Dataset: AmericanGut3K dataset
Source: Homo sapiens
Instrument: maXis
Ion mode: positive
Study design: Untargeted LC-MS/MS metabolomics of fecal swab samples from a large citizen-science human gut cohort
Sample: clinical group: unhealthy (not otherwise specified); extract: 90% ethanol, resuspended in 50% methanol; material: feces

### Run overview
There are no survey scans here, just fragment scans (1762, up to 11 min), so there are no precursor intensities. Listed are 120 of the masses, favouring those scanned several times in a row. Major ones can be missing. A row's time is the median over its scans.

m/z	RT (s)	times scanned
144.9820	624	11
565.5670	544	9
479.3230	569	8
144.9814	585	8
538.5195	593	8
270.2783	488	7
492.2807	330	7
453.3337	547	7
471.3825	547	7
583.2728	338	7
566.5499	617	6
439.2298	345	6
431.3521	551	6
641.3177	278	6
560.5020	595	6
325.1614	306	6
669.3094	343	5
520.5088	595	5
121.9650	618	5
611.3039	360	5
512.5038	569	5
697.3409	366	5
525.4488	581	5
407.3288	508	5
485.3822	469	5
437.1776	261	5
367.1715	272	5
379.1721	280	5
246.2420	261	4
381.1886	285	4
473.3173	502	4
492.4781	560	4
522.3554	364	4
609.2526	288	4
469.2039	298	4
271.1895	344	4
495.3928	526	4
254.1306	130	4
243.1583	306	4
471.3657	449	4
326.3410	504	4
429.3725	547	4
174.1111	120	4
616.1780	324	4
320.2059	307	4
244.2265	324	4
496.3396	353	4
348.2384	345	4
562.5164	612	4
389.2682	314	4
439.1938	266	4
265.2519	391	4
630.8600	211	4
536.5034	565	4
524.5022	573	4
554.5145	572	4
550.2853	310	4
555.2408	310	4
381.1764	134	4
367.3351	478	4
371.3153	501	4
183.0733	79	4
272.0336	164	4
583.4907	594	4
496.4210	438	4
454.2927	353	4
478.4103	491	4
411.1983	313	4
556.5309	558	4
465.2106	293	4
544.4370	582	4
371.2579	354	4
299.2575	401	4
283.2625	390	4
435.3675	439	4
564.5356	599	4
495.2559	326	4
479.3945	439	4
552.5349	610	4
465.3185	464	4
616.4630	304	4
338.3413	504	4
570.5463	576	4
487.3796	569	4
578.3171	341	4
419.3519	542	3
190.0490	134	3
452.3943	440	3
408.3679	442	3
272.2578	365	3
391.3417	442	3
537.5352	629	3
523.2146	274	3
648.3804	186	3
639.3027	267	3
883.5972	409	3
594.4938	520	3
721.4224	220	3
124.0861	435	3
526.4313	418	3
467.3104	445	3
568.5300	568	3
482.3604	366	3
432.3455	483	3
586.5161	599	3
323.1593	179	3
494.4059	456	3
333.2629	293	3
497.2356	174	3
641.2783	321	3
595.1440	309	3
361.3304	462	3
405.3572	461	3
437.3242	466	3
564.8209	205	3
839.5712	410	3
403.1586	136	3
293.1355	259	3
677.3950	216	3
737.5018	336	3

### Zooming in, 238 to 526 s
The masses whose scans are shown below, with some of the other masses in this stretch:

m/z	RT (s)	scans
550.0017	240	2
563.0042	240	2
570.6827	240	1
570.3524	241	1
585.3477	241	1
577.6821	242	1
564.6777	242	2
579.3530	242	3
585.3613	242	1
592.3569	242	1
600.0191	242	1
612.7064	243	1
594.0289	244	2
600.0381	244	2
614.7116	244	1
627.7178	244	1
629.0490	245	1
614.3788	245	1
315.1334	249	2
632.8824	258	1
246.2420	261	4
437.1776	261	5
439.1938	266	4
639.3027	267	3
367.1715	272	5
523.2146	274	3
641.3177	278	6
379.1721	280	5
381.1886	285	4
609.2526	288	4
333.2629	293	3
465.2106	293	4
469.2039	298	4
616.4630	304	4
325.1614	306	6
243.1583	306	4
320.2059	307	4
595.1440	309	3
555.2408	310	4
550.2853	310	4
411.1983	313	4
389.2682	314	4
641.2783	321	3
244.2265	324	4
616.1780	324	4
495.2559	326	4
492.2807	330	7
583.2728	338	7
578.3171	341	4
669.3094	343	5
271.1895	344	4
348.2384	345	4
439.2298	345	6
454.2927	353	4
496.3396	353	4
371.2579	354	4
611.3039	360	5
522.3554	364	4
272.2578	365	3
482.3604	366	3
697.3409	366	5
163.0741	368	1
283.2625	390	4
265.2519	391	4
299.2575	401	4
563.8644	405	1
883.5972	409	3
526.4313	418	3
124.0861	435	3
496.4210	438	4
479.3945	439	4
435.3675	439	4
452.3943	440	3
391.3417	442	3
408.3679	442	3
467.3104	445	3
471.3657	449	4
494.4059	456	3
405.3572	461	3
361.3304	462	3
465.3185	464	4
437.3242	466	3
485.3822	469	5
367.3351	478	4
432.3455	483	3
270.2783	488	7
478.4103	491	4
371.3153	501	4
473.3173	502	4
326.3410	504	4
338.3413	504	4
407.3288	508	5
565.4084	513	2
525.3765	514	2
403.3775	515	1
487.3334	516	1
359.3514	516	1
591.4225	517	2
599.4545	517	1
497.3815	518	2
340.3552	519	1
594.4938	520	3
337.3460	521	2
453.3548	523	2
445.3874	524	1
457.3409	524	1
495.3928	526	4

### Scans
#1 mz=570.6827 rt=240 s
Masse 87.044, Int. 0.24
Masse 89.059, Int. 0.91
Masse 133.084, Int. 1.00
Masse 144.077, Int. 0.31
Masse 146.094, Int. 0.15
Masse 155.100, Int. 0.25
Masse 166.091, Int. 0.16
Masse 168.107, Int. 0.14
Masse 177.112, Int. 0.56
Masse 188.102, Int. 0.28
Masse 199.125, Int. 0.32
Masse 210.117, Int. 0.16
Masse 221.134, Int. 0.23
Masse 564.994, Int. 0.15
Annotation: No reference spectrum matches. No confident formula. Small ions: 89.059 C4H9O2+, 87.044 C4H7O2+.

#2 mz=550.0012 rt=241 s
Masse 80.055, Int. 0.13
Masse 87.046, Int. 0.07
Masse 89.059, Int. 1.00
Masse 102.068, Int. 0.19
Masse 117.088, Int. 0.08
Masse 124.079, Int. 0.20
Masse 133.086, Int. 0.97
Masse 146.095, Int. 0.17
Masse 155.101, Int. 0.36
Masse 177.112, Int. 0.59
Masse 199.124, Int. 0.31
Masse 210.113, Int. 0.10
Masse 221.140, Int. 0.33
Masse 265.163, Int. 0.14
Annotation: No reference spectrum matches. No confident formula. Small ions: 146.095 C10H12N+, 89.059 C4H9O2+.

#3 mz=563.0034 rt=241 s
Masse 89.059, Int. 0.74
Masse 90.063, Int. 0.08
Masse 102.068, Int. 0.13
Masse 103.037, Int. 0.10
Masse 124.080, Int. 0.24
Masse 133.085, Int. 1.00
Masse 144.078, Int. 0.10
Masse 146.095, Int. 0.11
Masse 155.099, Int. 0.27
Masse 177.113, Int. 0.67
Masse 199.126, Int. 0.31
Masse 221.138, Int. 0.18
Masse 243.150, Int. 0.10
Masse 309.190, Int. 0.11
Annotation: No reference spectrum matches. No confident formula. Small ions: 89.059 C4H9O2+.

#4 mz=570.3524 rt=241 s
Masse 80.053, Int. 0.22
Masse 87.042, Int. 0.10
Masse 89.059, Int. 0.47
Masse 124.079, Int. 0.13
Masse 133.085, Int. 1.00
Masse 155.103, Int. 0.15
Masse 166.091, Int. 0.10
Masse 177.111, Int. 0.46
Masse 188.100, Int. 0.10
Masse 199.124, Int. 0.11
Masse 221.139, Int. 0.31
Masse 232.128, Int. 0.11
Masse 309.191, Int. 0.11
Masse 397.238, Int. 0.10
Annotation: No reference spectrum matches. No confident formula. Small ions: 89.059 C4H9O2+.

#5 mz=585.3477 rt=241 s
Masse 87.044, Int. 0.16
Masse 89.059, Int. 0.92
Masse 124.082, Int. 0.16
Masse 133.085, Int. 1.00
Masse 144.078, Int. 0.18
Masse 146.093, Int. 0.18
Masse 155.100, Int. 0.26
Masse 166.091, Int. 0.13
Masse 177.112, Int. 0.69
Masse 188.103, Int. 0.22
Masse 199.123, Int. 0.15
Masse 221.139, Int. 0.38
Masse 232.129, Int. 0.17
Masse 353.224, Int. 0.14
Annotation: [M+H]+ of C27H52O13; best candidate, uncertain: C#CCOCCOCCOCCOCCOCCOCCOCCOCCOCCOCCOCCOCCO. A better scan would help confirm this.
Chance of each structure for C27H52O13 [M+H]+: C#CCOCCOCCOCCOCCOCCOCCOCCOCCOCCOCCOCCOCCO 0.62; not listed 0.38
Peak assignments: 221.139: C10H21O5+; 133.085: C6H13O3+; 89.059: C4H9O2+; 87.044: C4H7O2+

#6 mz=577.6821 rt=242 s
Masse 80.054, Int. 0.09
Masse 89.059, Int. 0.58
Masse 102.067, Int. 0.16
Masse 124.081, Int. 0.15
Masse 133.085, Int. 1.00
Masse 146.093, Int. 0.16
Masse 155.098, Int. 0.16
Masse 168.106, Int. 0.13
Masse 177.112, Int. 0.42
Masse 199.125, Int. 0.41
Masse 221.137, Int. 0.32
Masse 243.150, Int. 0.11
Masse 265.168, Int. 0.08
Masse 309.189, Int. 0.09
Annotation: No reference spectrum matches. No confident formula. Small ions: 89.059 C4H9O2+.

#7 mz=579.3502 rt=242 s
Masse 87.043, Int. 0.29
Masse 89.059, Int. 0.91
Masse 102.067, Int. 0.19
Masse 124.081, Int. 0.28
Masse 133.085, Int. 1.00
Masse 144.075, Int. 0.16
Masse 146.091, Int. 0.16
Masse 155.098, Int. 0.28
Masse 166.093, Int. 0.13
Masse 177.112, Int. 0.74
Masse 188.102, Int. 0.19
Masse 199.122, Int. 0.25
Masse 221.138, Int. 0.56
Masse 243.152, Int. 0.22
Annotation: Ion formula probably C32H51O9+. A better scan would help confirm this.
Peak assignments: 87.043: C4H7O2+

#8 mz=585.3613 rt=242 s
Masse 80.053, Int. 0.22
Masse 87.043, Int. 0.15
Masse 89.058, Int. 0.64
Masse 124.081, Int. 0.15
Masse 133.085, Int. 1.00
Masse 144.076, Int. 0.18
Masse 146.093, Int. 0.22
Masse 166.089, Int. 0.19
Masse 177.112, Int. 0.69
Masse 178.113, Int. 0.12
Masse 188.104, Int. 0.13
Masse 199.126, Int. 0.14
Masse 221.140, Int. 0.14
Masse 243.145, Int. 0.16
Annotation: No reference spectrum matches. No confident formula. Small ions: 89.058 C4H9O2+, 87.043 C4H7O2+.

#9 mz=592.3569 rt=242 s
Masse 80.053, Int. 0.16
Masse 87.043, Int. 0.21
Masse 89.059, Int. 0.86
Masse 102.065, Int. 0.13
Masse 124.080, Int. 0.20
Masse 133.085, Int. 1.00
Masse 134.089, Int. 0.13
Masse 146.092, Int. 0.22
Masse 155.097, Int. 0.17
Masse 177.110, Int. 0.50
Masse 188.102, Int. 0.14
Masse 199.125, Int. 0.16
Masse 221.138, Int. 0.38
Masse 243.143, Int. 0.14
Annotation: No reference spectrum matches. No confident formula. Small ions: 102.065 C3H8N3O+, 89.059 C4H9O2+, 87.043 C4H7O2+.

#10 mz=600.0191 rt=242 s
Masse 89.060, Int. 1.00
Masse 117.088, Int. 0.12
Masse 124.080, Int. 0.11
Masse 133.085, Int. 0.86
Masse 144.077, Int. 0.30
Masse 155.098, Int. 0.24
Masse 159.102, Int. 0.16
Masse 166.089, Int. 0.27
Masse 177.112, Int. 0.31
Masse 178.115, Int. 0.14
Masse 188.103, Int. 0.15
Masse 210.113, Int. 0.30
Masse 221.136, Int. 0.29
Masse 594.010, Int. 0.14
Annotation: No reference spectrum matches. No confident formula. Small ions: 89.060 C4H9O2+.

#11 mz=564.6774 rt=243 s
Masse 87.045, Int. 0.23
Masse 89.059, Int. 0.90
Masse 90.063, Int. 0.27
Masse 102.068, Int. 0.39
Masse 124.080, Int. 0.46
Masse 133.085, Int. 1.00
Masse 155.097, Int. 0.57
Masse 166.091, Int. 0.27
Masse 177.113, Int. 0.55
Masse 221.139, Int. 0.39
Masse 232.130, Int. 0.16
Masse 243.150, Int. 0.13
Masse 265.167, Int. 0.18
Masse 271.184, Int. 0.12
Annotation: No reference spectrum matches. No confident formula. Small ions: 89.059 C4H9O2+.

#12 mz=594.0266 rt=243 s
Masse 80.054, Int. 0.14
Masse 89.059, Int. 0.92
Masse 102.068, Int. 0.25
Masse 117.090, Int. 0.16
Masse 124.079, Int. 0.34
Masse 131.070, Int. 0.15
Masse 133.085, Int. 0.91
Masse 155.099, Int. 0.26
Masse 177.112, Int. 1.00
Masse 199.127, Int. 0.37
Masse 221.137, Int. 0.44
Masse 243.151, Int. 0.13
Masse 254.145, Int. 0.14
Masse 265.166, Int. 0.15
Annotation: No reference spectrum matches. No confident formula. Small ions: 133.085 C6H13O3+, 89.059 C4H9O2+.

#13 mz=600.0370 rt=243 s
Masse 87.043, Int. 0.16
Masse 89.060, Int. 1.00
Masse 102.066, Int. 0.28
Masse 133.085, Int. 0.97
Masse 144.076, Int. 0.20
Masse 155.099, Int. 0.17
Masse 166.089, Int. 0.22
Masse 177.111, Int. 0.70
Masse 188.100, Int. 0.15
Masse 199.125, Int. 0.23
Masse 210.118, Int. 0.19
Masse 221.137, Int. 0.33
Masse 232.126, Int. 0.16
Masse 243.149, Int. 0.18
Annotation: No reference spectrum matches. No confident formula. Small ions: 144.076 C5H10N3O2+, 89.060 C4H9O2+, 87.043 C4H7O2+.

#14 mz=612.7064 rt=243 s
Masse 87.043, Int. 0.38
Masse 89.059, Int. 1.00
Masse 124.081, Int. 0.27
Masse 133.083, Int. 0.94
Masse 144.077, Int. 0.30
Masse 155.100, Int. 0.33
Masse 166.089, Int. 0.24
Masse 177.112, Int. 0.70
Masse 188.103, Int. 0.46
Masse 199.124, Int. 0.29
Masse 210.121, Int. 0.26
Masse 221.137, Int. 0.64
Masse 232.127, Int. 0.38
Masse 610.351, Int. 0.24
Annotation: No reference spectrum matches. No confident formula. Small ions: 89.059 C4H9O2+, 87.043 C4H7O2+.

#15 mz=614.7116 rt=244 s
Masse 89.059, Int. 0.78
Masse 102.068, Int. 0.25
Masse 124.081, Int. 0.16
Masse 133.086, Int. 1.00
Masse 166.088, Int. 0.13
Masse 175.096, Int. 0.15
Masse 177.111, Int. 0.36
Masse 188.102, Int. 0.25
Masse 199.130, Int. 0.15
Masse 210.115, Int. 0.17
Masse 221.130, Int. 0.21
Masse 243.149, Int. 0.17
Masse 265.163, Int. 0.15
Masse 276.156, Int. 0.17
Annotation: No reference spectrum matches. No confident formula. Small ions: 133.086 C6H13O3+, 89.059 C4H9O2+.

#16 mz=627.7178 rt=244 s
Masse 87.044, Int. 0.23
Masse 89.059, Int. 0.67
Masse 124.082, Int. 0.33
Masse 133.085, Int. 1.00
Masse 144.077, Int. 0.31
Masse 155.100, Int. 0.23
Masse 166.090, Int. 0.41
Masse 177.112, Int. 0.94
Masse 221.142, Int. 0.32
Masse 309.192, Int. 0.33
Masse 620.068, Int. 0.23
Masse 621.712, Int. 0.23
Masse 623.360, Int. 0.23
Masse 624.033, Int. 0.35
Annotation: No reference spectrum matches. No confident formula. Small ions: 89.059 C4H9O2+, 87.044 C4H7O2+.

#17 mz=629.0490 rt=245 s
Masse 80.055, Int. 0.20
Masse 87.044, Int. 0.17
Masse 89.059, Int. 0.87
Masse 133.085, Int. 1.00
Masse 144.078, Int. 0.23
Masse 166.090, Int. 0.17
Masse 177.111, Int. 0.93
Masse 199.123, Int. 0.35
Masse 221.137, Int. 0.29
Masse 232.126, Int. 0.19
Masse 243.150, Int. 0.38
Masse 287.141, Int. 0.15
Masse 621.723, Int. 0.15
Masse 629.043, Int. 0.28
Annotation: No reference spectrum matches. No confident formula. Small ions: 133.085 C6H13O3+, 89.059 C4H9O2+, 87.044 C4H7O2+.

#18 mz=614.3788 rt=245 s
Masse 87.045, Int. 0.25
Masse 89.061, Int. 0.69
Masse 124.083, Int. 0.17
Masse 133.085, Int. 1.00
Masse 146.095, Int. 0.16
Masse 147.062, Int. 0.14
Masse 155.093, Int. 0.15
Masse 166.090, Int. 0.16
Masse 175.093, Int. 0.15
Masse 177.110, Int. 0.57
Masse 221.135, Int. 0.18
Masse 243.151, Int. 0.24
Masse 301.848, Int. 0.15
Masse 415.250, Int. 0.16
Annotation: Ion formula probably C32H57NO8P+. A better scan would help confirm this.
Peak assignments: 146.095: C10H12N+; 87.045: C4H7O2+

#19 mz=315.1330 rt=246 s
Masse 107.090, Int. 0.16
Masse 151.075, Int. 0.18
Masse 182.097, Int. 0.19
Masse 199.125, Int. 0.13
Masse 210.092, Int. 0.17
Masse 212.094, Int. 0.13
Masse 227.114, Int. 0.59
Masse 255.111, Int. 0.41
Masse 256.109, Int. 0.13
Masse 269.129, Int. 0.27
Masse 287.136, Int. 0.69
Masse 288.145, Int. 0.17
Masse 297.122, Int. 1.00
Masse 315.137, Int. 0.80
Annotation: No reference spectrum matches. Formula candidates: C17H19N2O4+ 0.89. The first would be C17H18N2O4 as [M+H]+. Assuming C17H19N2O4+: peaks explained: 297.122 C17H17N2O3+, 287.136 C16H19N2O3+, 255.111 C15H15N2O2+, 151.075 C9H11O2+. Neutral losses: H2O to 297.122, CO to 287.136, C2H4O2 to 255.111.

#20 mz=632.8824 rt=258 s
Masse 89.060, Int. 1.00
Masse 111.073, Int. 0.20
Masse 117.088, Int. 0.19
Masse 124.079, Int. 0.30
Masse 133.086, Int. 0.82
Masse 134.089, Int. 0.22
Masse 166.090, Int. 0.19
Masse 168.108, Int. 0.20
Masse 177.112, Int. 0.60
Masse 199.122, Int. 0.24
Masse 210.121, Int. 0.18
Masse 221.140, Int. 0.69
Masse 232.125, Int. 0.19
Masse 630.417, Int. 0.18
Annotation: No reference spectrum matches. No confident formula. Small ions: 133.086 C6H13O3+, 89.060 C4H9O2+.

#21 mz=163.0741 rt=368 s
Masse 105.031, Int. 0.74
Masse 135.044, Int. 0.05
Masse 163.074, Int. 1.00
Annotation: Ion formula probably C10H11O2+. A better scan would help confirm this.

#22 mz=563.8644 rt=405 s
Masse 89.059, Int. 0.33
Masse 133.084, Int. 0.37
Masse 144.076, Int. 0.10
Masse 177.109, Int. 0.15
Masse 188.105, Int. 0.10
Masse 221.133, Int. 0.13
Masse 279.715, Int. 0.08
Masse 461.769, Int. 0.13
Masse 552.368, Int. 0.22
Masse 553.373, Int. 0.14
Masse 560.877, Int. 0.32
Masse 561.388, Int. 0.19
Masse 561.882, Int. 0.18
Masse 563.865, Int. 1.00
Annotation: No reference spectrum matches. No confident formula. Small ions: 89.059 C4H9O2+.

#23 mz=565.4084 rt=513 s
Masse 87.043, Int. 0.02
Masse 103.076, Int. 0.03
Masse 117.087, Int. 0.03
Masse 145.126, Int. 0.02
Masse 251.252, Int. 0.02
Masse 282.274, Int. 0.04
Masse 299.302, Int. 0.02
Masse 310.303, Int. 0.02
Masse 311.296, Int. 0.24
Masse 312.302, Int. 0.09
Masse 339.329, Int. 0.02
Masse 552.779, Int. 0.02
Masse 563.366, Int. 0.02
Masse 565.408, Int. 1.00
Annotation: Ion formula probably C33H57O7+.

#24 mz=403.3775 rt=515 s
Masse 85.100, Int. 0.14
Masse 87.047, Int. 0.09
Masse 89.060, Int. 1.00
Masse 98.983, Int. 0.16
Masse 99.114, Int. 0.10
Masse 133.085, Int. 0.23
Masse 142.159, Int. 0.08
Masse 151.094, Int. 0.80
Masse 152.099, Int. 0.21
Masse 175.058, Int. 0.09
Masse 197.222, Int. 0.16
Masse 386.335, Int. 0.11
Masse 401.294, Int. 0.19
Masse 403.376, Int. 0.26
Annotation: Likely formula C24H50O4 ([M+H]+, ion C24H51O4+). Some main peaks are unassigned, so the spectrum may be mixed.

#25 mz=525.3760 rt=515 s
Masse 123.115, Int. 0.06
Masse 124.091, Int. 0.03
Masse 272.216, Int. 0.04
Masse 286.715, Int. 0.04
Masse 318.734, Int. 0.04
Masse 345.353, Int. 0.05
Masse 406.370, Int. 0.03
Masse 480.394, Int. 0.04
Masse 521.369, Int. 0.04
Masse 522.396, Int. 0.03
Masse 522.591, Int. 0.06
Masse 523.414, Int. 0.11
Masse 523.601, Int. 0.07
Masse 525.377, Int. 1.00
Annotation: Ion formula probably C28H54NaO7+. This ion alone may not settle the call.

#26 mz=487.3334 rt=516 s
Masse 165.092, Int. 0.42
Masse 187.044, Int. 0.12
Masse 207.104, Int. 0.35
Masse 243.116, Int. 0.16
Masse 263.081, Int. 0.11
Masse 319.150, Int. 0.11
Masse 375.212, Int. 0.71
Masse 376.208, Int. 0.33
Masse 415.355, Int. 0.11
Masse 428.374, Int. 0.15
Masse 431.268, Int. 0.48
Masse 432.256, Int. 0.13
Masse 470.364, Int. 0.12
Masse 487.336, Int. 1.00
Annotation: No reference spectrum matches. No confident formula. Neutral losses: C4H8 to 431.268.

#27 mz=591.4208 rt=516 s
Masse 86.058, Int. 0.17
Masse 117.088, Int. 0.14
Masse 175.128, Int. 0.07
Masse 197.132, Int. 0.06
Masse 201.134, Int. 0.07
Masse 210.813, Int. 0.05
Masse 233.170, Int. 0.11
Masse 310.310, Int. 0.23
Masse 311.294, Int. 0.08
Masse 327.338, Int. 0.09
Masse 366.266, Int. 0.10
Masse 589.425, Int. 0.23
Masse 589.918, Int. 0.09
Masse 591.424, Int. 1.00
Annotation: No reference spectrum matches. No confident formula.

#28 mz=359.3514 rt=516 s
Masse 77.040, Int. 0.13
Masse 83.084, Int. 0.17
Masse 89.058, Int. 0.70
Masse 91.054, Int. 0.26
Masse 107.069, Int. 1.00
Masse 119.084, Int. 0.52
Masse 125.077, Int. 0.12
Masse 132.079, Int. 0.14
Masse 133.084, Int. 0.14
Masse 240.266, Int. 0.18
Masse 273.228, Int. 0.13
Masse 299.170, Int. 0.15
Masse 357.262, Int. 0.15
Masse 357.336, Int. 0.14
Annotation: Ion formula probably C22H47O3+. A better scan would help confirm this.

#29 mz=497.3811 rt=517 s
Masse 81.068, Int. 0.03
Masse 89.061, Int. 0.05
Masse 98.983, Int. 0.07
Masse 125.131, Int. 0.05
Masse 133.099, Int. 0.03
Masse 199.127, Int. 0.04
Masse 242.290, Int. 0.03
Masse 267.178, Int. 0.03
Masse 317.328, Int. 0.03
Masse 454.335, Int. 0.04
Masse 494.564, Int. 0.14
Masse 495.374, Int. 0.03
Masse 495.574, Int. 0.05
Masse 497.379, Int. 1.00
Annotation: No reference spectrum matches. No confident formula.

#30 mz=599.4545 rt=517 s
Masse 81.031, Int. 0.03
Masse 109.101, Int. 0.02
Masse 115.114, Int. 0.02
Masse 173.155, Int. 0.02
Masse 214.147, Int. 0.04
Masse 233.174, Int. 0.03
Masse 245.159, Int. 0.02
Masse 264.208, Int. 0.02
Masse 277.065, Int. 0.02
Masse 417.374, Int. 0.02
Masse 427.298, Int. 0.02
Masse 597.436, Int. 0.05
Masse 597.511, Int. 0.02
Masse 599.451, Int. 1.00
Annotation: Ion formula probably C34H63O8+. A better scan would help confirm this.

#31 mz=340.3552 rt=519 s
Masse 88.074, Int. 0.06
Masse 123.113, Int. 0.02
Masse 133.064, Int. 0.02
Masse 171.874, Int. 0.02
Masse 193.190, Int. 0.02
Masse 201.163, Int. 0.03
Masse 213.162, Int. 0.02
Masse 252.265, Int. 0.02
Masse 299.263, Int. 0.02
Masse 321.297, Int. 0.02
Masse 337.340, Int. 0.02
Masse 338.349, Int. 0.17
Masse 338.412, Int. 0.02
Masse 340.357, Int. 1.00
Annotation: Ion formula probably C22H46NO+. A better scan would help confirm this.

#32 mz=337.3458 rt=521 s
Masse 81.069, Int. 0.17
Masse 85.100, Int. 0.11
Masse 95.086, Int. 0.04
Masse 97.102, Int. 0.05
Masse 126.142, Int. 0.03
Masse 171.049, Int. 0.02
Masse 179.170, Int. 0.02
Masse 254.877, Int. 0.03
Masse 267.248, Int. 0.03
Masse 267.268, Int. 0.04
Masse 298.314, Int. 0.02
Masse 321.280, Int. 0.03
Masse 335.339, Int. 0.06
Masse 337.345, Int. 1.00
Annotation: Ion formula probably C23H45O+.

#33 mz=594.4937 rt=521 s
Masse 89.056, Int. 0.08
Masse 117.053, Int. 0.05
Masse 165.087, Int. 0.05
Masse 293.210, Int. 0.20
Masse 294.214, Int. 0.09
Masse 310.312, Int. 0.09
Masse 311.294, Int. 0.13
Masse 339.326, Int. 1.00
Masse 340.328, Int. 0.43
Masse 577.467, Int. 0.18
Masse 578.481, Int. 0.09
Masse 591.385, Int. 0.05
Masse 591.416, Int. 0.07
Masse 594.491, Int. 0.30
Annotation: Likely formula C32H64O8 ([M+NH4]+, ion C32H68NO8+).

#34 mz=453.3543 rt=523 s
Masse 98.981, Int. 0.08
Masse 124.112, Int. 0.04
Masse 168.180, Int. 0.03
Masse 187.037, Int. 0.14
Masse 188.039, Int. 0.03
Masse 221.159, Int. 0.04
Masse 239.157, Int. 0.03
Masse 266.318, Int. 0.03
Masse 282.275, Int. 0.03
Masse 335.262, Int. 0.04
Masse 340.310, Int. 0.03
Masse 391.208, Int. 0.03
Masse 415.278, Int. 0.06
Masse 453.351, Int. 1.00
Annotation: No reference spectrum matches. No confident formula. Small ions: 124.112 C8H14N+.

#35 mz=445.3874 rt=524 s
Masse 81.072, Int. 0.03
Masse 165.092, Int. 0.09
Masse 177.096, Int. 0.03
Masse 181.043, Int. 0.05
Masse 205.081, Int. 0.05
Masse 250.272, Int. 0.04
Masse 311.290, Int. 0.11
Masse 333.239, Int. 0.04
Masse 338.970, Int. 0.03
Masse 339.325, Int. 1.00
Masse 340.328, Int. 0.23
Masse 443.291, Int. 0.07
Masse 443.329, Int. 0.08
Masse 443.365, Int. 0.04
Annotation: Ion formula probably C26H53O5+. A better scan would help confirm this.
Peak assignments: 339.325: C22H43O2+

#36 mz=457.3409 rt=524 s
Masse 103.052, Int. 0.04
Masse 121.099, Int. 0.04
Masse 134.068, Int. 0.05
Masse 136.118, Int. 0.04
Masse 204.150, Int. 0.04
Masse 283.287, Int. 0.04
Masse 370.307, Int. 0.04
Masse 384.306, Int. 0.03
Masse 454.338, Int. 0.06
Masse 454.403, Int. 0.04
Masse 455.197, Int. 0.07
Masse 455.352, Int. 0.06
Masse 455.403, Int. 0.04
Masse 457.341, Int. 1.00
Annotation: Ion formula probably C28H45N2O3+. A better scan would help confirm this.

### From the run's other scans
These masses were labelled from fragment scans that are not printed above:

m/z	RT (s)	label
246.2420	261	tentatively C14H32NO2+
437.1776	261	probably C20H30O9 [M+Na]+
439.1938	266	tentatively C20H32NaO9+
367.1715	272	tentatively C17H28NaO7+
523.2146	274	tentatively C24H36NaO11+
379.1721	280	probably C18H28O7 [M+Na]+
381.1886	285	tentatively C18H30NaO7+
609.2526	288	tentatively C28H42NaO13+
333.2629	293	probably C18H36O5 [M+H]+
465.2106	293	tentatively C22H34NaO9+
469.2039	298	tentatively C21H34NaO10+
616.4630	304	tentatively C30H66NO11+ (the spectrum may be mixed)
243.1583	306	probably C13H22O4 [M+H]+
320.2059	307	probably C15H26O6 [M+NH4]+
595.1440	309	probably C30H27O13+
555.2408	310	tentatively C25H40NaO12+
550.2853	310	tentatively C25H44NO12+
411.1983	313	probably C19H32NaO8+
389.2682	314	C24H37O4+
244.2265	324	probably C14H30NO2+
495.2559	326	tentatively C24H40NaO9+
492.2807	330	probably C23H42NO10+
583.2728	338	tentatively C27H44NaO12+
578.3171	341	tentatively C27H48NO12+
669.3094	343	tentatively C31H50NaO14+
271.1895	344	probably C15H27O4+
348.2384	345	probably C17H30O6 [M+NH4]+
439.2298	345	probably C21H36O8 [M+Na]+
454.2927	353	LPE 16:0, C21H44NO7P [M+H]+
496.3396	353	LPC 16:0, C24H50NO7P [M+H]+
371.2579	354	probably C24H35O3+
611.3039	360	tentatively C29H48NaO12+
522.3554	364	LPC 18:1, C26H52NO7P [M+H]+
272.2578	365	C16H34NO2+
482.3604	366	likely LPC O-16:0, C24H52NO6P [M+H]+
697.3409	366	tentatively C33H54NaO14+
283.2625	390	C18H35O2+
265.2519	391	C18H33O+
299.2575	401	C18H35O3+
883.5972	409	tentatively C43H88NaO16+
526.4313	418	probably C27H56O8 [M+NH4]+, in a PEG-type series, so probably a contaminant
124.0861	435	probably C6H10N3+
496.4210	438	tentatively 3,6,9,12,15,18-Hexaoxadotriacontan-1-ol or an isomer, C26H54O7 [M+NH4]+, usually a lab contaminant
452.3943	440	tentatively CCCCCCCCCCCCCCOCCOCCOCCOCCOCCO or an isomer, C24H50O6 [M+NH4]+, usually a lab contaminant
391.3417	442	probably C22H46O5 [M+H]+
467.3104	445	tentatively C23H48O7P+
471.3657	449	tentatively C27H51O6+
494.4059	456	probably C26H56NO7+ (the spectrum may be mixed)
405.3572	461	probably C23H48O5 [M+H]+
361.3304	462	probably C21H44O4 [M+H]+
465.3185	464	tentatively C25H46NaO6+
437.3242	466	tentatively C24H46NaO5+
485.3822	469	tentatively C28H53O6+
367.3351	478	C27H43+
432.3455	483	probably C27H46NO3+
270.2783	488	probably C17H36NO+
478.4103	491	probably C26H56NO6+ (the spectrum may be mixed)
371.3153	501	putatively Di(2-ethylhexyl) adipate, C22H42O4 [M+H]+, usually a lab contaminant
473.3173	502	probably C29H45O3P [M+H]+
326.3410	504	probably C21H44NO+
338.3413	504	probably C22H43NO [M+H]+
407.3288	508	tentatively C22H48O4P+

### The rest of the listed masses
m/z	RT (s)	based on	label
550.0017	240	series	probably a PEG-type polymer or detergent, in a series 44.026 Da apart in neutral mass
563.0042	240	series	probably a PEG-type polymer or detergent, in a series 44.026 Da apart in neutral mass
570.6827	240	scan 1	unassigned
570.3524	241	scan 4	unassigned
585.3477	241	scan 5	tentatively C#CCOCCOCCOCCOCCOCCOCCOCCOCCOCCOCCOCCOCCO, C27H52O13 [M+H]+, usually a lab contaminant
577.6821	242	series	probably a PEG-type polymer or detergent, in a series 44.026 Da apart in neutral mass
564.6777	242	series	probably a PEG-type polymer or detergent, in a series 44.026 Da apart in neutral mass
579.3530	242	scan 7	tentatively C32H51O9+, in a PEG-type series, so probably a contaminant
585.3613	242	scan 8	unassigned
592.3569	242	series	probably a PEG-type polymer or detergent, in a series 44.026 Da apart in neutral mass
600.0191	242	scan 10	unassigned
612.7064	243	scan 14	unassigned
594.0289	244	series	probably a PEG-type polymer or detergent, in a series 44.026 Da apart in neutral mass
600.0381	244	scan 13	unassigned
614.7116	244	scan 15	unassigned
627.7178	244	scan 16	unassigned
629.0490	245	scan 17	unassigned
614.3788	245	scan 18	tentatively C32H57NO8P+
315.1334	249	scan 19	unassigned
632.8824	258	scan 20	unassigned
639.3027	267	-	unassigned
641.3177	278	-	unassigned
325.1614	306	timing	probably [M+Na]+ of the molecule that gives 320.2059 (C15H26O6)
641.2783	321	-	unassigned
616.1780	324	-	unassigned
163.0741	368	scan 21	tentatively C10H11O2+
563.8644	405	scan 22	unassigned
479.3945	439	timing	probably [M+H]+ of the molecule that gives 496.4210 (tentatively 3,6,9,12,15,18-Hexaoxadotriacontan-1-ol or an isomer), usually a lab contaminant
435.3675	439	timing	probably [M+H]+ of the molecule that gives 452.3943 (tentatively CCCCCCCCCCCCCCOCCOCCOCCOCCOCCO or an isomer), usually a lab contaminant
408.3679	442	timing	probably [M+NH4]+ of the molecule that gives 391.3417 (C22H46O5)
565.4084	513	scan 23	tentatively C33H57O7+
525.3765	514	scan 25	tentatively C28H54NaO7+
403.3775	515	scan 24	probably C24H50O4 [M+H]+ (the spectrum may be mixed)
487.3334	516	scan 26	unassigned
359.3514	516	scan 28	tentatively C22H47O3+
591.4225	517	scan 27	unassigned
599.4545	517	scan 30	tentatively C34H63O8+
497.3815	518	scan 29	unassigned
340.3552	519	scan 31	tentatively C22H46NO+
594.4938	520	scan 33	probably C32H64O8 [M+NH4]+
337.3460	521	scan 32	tentatively C23H45O+
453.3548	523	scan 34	unassigned
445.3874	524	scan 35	tentatively C26H53O5+
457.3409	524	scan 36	tentatively C28H45N2O3+
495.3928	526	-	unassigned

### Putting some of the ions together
- At 307 s, 2 masses probably come from one molecule, C15H26O6: 320.2059 [M+NH4]+ and 325.1614 [M+Na]+.
- At 438 s, 2 masses probably come from one molecule, tentatively 3,6,9,12,15,18-Hexaoxadotriacontan-1-ol or an isomer (C26H54O7), usually a lab contaminant: 496.4210 [M+NH4]+ and 479.3945 [M+H]+.
- At 440 s, 2 masses probably come from one molecule, tentatively CCCCCCCCCCCCCCOCCOCCOCCOCCOCCO or an isomer (C24H50O6), usually a lab contaminant: 452.3943 [M+NH4]+ and 435.3675 [M+H]+.
- At 442 s, 2 masses probably come from one molecule, C22H46O5: 391.3417 [M+H]+ and 408.3679 [M+NH4]+.